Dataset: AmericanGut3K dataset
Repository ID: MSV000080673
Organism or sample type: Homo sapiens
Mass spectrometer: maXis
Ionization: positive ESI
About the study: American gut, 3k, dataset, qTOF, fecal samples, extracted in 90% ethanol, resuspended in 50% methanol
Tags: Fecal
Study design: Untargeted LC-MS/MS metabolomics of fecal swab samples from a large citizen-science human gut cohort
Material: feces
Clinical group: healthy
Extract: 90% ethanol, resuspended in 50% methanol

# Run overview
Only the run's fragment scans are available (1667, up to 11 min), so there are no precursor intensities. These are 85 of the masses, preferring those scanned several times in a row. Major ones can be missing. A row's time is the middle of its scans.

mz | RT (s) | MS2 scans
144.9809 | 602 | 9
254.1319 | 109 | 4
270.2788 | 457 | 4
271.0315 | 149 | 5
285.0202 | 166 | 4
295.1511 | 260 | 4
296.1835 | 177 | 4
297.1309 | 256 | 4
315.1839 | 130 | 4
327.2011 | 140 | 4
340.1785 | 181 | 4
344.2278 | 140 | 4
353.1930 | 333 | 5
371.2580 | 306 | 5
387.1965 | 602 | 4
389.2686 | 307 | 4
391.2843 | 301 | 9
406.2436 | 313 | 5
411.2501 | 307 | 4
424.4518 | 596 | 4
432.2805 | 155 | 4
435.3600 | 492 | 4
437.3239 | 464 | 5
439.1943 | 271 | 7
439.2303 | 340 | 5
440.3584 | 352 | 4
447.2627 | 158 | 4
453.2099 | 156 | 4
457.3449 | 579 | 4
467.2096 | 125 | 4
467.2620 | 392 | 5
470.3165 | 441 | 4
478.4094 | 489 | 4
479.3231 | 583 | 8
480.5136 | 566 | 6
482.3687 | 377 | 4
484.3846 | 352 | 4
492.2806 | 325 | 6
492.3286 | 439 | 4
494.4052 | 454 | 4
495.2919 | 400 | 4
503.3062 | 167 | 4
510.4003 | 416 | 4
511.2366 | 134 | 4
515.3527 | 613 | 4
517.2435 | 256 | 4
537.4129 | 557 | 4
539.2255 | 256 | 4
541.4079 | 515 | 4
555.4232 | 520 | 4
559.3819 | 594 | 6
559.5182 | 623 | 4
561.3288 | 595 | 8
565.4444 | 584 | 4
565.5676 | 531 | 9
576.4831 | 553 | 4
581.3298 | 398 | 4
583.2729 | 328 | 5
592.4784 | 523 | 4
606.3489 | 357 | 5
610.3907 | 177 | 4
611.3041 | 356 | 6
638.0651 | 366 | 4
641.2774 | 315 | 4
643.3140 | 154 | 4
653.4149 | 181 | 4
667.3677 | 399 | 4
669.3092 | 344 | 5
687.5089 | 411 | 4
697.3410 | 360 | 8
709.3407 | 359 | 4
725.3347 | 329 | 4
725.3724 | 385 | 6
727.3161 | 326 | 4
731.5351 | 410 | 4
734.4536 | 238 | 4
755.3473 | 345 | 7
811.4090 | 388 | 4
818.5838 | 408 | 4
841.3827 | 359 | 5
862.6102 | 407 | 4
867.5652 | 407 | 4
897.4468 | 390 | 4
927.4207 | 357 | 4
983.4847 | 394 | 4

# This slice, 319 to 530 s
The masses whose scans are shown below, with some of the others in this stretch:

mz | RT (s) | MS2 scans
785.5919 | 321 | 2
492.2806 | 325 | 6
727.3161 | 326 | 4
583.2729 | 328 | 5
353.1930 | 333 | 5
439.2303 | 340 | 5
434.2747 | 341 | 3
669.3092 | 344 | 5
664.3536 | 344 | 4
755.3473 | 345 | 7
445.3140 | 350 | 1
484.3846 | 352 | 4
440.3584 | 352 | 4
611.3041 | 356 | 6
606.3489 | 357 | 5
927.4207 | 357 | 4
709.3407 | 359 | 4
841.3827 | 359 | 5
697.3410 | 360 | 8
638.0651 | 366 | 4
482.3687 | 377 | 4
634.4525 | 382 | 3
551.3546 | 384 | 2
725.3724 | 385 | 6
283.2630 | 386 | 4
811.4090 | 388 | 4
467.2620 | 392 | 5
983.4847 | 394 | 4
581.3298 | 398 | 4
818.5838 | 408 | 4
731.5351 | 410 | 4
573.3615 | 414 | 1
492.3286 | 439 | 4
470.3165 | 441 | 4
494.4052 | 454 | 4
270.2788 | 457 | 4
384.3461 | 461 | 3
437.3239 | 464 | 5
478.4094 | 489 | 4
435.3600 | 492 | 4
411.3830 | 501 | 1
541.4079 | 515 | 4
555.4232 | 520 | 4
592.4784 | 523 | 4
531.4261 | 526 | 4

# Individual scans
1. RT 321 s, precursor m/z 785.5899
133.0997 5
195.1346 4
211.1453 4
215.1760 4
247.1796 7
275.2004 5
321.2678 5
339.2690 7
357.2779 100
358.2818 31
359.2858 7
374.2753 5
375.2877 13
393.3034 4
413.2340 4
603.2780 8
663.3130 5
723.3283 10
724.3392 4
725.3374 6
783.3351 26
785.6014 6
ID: The ion is C48H81O8+. Estimated probability 0.99.
Assigned peaks:
- m/z 275.2004 C18H27O2+
- m/z 339.2690 C24H35O+
- m/z 357.2779 C24H37O2+
- m/z 375.2877 C24H39O3+
- m/z 413.2340 C25H33O5+

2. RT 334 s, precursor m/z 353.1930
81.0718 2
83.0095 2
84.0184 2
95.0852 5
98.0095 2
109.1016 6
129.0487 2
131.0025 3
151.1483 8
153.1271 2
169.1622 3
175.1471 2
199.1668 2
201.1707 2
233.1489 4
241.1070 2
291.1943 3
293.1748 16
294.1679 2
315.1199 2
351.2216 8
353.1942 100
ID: The ion is C17H30NaO6+. Estimated probability 0.90.
Assigned peaks:
- m/z 83.0095 C2H4NaO2+
- m/z 95.0852 C7H11+
- m/z 109.1016 C8H13+
- m/z 151.1483 C11H19+
- m/z 153.1271 C10H17O+
- m/z 175.1471 C13H19+
- m/z 241.1070 C12H17O5+
- m/z 291.1943 C16H28NaO3+ (loss of CH2O3)
- m/z 293.1748 C17H25O4+
- m/z 353.1942 precursor

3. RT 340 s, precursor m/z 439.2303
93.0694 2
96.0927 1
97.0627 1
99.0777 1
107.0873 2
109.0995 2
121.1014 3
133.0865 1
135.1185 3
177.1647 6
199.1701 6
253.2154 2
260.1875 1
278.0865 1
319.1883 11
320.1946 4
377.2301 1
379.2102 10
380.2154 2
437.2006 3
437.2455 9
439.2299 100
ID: Likely formula C21H36O8 ([M+Na]+, ion C21H36NaO8+). Estimated probability 0.94.
Assigned peaks:
- m/z 93.0694 C7H9+
- m/z 97.0627 C4H10NaO+
- m/z 121.1014 C9H13+
- m/z 199.1701 C12H23O2+
- m/z 253.2154 C16H29O2+ (loss of C5H7NaO6)
- m/z 377.2301 C20H34NaO5+ (loss of CH2O3)
- m/z 439.2299 precursor

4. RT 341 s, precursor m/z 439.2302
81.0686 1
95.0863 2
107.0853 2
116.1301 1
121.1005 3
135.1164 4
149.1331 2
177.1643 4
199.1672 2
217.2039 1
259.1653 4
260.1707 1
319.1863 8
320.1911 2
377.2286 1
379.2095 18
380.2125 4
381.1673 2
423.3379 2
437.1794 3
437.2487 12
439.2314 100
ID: Likely formula C21H36O8 ([M+Na]+, ion C21H36NaO8+). Estimated probability 0.95.
Assigned peaks:
- m/z 95.0863 C7H11+
- m/z 107.0853 C8H11+
- m/z 121.1005 C9H13+
- m/z 135.1164 C10H15+
- m/z 149.1331 C11H17+
- m/z 177.1643 C13H21+
- m/z 259.1653 C15H24NaO2+ (loss of C6H12O6)
- m/z 319.1863 C17H28NaO4+ (loss of C4H8O4)
- m/z 377.2286 C20H34NaO5+ (loss of CH2O3)
- m/z 439.2314 precursor

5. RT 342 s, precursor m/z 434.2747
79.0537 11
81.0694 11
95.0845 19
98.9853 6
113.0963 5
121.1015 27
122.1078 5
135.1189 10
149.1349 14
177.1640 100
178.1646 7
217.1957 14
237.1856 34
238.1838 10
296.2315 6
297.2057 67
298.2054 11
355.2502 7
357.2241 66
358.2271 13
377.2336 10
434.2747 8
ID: Elutes with scan 3, and together they fit one molecule, C21H36O8, as [M+Na]+ there and [M+NH4]+ here. The ion is then C21H40NO8+.
Chance of each structure for C21H36O8 [M+NH4]+:
- [7-acetyloxy-4,4-bis(3-acetyloxypropyl)heptyl] acetate, CC(=O)OCCCC(CCCOC(C)=O)(CCCOC(C)=O)CCCOC(C)=O: 0.07
- [(2S,3S,4R)-2,3,4-triacetyloxytridecyl] acetate, CCCCCCCCCC(OC(C)=O)C(OC(C)=O)C(COC(C)=O)OC(C)=O: 0.05
- other: 0.88
Assigned peaks:
- m/z 79.0537 C6H7+
- m/z 81.0694 C6H9+
- m/z 95.0845 C7H11+
- m/z 113.0963 C7H13O+
- m/z 121.1015 C9H13+
- m/z 177.1640 C13H21+
- m/z 217.1957 C16H25+
- m/z 237.1856 C15H25O2+ (loss of C6H15NO6)
- m/z 297.2057 C17H29O4+ (loss of C4H11NO4)
- m/z 357.2241 C19H33O6+ (loss of C2H7NO2)
- m/z 434.2747 precursor

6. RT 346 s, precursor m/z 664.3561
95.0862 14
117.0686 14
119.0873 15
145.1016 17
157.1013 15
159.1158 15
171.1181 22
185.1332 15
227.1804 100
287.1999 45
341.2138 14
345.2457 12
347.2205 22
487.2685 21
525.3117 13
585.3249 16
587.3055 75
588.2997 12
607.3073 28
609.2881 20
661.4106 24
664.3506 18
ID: Formula only (level 4): C39H43F2N7O, [M+H]+.
Assigned peaks:
- m/z 95.0862 C7H11+
- m/z 117.0686 C9H9+
- m/z 119.0873 C6H12FO+
- m/z 159.1158 C12H15+
- m/z 171.1181 C10H16FO+
- m/z 287.1999 C12H24FN6O+
- m/z 347.2205 C22H27N4+
- m/z 487.2685 C30H33F2N4+ (loss of C9H11N3O)
- m/z 587.3055 C37H38FN5O+•
- m/z 588.2997 C36H37FN6O+•
- m/z 607.3073 C37H39F2N5O+•
- m/z 664.3506 precursor

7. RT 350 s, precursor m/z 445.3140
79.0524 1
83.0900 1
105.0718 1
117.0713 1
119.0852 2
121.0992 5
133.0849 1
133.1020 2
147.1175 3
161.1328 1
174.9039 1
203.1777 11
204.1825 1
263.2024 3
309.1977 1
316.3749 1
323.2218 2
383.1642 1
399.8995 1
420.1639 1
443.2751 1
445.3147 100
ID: Likely formula C22H46O7 ([M+Na]+, ion C22H46NaO7+). Another ion of the same compound would help confirm this. Estimated probability 0.92.
Assigned peaks:
- m/z 119.0852 C9H11+
- m/z 147.1175 C11H15+
- m/z 161.1328 C12H17+
- m/z 445.3147 precursor

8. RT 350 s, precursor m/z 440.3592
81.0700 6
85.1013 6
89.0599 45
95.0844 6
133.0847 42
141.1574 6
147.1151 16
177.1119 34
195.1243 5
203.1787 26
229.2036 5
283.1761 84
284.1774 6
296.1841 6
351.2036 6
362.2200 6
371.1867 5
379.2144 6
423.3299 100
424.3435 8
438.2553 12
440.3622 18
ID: Elutes with scan 7, and the two masses fit one molecule, C22H46O7, as [M+Na]+ there and [M+NH4]+ here. The ion is then C22H50NO7+.
Chance of each structure for C22H46O7 [M+NH4]+:
- CCCCCCCCCCOCCOCCOCCOCCOCCOCCO: 0.20
- CCCCCCCC(C)COCCOCCOCCOCCOCCOCCO: 0.04
- other: 0.76
Assigned peaks:
- m/z 81.0700 C6H9+
- m/z 85.1013 C6H13+
- m/z 89.0599 C4H9O2+
- m/z 95.0844 C7H11+
- m/z 203.1787 C15H23+
- m/z 283.1761 C12H27O7+ (loss of C10H23N)
- m/z 423.3299 C22H47O7+ (loss of NH3)
- m/z 440.3622 precursor

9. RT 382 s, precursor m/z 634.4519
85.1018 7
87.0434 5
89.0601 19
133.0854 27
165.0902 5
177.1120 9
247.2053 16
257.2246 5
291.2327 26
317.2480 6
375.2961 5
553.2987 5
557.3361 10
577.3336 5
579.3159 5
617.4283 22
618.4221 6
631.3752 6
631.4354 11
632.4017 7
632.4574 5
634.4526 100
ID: The ion is C33H64NO10+. Estimated probability 0.99.
Assigned peaks:
- m/z 85.1018 C6H13+
- m/z 87.0434 C4H7O2+
- m/z 89.0601 C4H9O2+
- m/z 165.0902 C10H13O2+
- m/z 247.2053 C17H27O+
- m/z 257.2246 C19H29+
- m/z 291.2327 C19H31O2+
- m/z 317.2480 C21H33O2+
- m/z 617.4283 C33H61O10+ (loss of NH3)
- m/z 618.4221 C32H60NO10+ (loss of CH4)
- m/z 634.4526 precursor

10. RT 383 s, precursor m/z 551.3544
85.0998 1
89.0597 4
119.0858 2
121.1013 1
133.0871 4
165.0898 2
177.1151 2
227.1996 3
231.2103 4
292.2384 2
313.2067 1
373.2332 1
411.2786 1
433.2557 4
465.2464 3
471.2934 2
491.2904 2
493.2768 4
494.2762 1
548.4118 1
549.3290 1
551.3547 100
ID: Likely formula C29H52O8 ([M+Na]+, ion C29H52NaO8+). Another ion of the same compound would help confirm this. Estimated probability 0.90.
Assigned peaks:
- m/z 119.0858 C9H11+
- m/z 121.1013 C9H13+
- m/z 165.0898 C10H13O2+
- m/z 227.1996 C14H27O2+
- m/z 231.2103 C17H27+
- m/z 373.2332 C21H34NaO4+ (loss of C8H18O4)
- m/z 433.2557 C23H38NaO6+ (loss of C6H14O2)
- m/z 465.2464 C23H38NaO8+ (loss of C6H14)
- m/z 493.2768 C25H42NaO8+ (loss of C4H10)
- m/z 551.3547 precursor

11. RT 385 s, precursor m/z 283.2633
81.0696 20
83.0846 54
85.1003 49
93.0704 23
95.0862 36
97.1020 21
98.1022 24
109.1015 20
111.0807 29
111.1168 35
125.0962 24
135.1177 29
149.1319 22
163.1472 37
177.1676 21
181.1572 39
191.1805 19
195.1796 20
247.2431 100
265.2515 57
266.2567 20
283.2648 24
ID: The ion is C18H35O2+. Estimated probability 1.00.
Assigned peaks:
- m/z 81.0696 C6H9+
- m/z 83.0846 C6H11+
- m/z 85.1003 C6H13+ (loss of C12H22O2)
- m/z 93.0704 C7H9+
- m/z 95.0862 C7H11+ (loss of C11H24O2)
- m/z 97.1020 C7H13+ (loss of C11H22O2)
- m/z 109.1015 C8H13+ (loss of C10H22O2)
- m/z 111.0807 C7H11O+ (loss of C11H24O)
- m/z 111.1168 C8H15+ (loss of C10H20O2)
- m/z 125.0962 C8H13O+ (loss of C10H22O)
- m/z 149.1319 C11H17+
- m/z 181.1572 C12H21O+ (loss of C6H14O)
- m/z 247.2431 C18H31+ (loss of 2 H2O)
- m/z 265.2515 C18H33O+ (loss of H2O)
- m/z 283.2648 precursor

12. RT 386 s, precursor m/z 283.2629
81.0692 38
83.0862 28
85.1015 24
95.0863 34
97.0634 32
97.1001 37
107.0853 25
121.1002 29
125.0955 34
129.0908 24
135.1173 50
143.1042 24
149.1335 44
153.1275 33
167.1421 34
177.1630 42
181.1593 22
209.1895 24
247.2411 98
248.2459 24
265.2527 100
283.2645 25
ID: The ion is C18H35O2+. Estimated probability 1.00.
Assigned peaks:
- m/z 81.0692 C6H9+
- m/z 83.0862 C6H11+
- m/z 85.1015 C6H13+ (loss of C12H22O2)
- m/z 95.0863 C7H11+ (loss of C11H24O2)
- m/z 97.1001 C7H13+ (loss of C11H22O2)
- m/z 107.0853 C8H11+
- m/z 121.1002 C9H13+
- m/z 125.0955 C8H13O+ (loss of C10H22O)
- m/z 129.0908 C7H13O2+ (loss of C11H22)
- m/z 135.1173 C10H15+
- m/z 153.1275 C10H17O+ (loss of C8H18O)
- m/z 167.1421 C11H19O+ (loss of C7H16O)
- m/z 181.1593 C12H21O+ (loss of C6H14O)
- m/z 209.1895 C14H25O+ (loss of C4H10O)
- m/z 247.2411 C18H31+ (loss of 2 H2O)
- m/z 265.2527 C18H33O+ (loss of H2O)
- m/z 283.2645 precursor

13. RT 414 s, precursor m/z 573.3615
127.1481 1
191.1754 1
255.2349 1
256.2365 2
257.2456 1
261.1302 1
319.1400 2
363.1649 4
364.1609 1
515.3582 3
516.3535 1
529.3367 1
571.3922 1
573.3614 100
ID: Likely formula C28H54O10 ([M+Na]+, ion C28H54NaO10+). Estimated probability 0.91.
Chance of each structure for C28H54O10 [M+Na]+:
- CCCCCCCCCCCCCC(=O)OCCOCCOCCOCCOCCOCCOCC(=O)O (in silico): 0.22
- other: 0.78
Assigned peaks:
- m/z 127.1481 C9H19+
- m/z 257.2456 C16H33O2+
- m/z 261.1302 C10H22NaO6+
- m/z 319.1400 C14H23O8+
- m/z 363.1649 C16H27O9+
- m/z 515.3582 C28H51O8+
- m/z 573.3614 precursor

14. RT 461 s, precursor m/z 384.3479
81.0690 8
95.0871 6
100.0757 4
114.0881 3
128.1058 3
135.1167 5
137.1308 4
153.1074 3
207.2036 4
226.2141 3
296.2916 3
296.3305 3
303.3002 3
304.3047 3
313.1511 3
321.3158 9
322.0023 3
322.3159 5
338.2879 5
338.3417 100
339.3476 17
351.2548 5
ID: The ion is C23H46NO3+. Estimated probability 0.99.
Assigned peaks:
- m/z 81.0690 C6H9+
- m/z 135.1167 C10H15+
- m/z 321.3158 C22H41O+ (loss of CH5NO2)
- m/z 338.3417 C22H44NO+ (loss of CH2O2)

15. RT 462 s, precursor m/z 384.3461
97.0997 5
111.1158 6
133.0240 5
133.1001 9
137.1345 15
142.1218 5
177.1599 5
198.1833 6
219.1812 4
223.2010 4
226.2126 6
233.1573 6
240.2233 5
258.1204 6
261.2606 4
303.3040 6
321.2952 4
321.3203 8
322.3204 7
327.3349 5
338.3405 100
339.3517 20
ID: The ion is C23H46NO3+. Estimated probability 0.94.
Assigned peaks:
- m/z 111.1158 C8H15+
- m/z 142.1218 C8H16NO+
- m/z 303.3040 C22H39+
- m/z 338.3405 C22H44NO+ (loss of CH2O2)

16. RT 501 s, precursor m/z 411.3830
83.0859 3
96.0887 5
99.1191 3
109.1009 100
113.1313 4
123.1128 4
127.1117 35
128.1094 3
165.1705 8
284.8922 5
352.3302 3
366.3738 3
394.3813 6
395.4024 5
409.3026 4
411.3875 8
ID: The ion is C26H51O3+. Estimated probability 1.00.
Assigned peaks:
- m/z 109.1009 C8H13+
- m/z 113.1313 C8H17+
- m/z 127.1117 C8H15O+

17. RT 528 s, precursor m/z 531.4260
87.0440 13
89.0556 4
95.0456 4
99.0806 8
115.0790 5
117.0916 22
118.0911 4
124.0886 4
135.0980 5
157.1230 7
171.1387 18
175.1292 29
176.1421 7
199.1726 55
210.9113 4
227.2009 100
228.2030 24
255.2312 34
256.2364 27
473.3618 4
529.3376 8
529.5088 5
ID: The ion is C30H59O7+. Estimated probability 0.94.
Assigned peaks:
- m/z 87.0440 C4H7O2+
- m/z 99.0806 C6H11O+
- m/z 117.0916 C6H13O2+
- m/z 171.1387 C10H19O2+
- m/z 227.2009 C14H27O2+
- m/z 255.2312 C16H31O2+

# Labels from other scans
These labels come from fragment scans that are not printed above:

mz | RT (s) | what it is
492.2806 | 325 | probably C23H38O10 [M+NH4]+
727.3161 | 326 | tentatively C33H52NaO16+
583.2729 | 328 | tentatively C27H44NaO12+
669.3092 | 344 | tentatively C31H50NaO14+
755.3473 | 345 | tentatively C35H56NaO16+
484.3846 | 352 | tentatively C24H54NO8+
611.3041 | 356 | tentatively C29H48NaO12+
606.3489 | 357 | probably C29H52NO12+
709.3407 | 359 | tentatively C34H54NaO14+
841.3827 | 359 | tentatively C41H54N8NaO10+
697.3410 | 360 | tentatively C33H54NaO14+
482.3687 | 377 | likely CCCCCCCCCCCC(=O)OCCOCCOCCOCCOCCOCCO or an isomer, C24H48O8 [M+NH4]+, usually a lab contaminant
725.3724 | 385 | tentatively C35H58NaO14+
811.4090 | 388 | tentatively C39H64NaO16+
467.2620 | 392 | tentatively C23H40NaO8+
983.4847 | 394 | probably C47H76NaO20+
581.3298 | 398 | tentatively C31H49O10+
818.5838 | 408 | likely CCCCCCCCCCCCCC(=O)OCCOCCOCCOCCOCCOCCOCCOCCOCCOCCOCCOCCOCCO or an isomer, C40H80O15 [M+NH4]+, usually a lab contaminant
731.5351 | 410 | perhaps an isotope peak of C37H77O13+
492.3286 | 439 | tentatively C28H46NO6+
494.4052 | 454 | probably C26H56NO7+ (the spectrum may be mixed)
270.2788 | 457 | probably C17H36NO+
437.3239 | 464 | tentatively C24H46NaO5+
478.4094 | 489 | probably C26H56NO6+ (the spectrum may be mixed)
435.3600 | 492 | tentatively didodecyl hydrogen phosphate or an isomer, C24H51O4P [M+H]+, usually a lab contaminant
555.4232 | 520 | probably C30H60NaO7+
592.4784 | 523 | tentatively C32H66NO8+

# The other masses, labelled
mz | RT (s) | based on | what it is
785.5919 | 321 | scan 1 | C48H81O8+
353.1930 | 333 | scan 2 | C17H30NaO6+
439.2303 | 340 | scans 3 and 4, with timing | probably [M+Na]+ of the molecule that gives 434.2747 (C21H36O8)
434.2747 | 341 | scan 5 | probably C21H36O8 [M+NH4]+
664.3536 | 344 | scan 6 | probably C39H43F2N7O [M+H]+
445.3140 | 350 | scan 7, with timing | probably [M+Na]+ of the molecule that gives 440.3584 (C22H46O7)
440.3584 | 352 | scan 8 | probably C22H46O7 [M+NH4]+
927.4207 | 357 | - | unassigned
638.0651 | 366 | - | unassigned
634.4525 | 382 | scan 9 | C33H64NO10+, in a PEG-type series, so probably a contaminant
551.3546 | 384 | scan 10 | probably C29H52O8 [M+Na]+
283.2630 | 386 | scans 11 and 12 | C18H35O2+
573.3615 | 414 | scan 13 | probably C28H54O10 [M+Na]+, in a PEG-type series, so probably a contaminant
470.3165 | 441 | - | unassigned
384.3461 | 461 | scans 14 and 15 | C23H46NO3+
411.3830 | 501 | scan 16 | C26H51O3+
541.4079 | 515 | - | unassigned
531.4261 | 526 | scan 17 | C30H59O7+

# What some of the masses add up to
- At 341 s, 2 masses probably come from one molecule, C21H36O8: 434.2747 [M+NH4]+ and 439.2303 [M+Na]+.
- At 352 s, 2 masses probably come from one molecule, C22H46O7: 440.3584 [M+NH4]+ and 445.3140 [M+Na]+.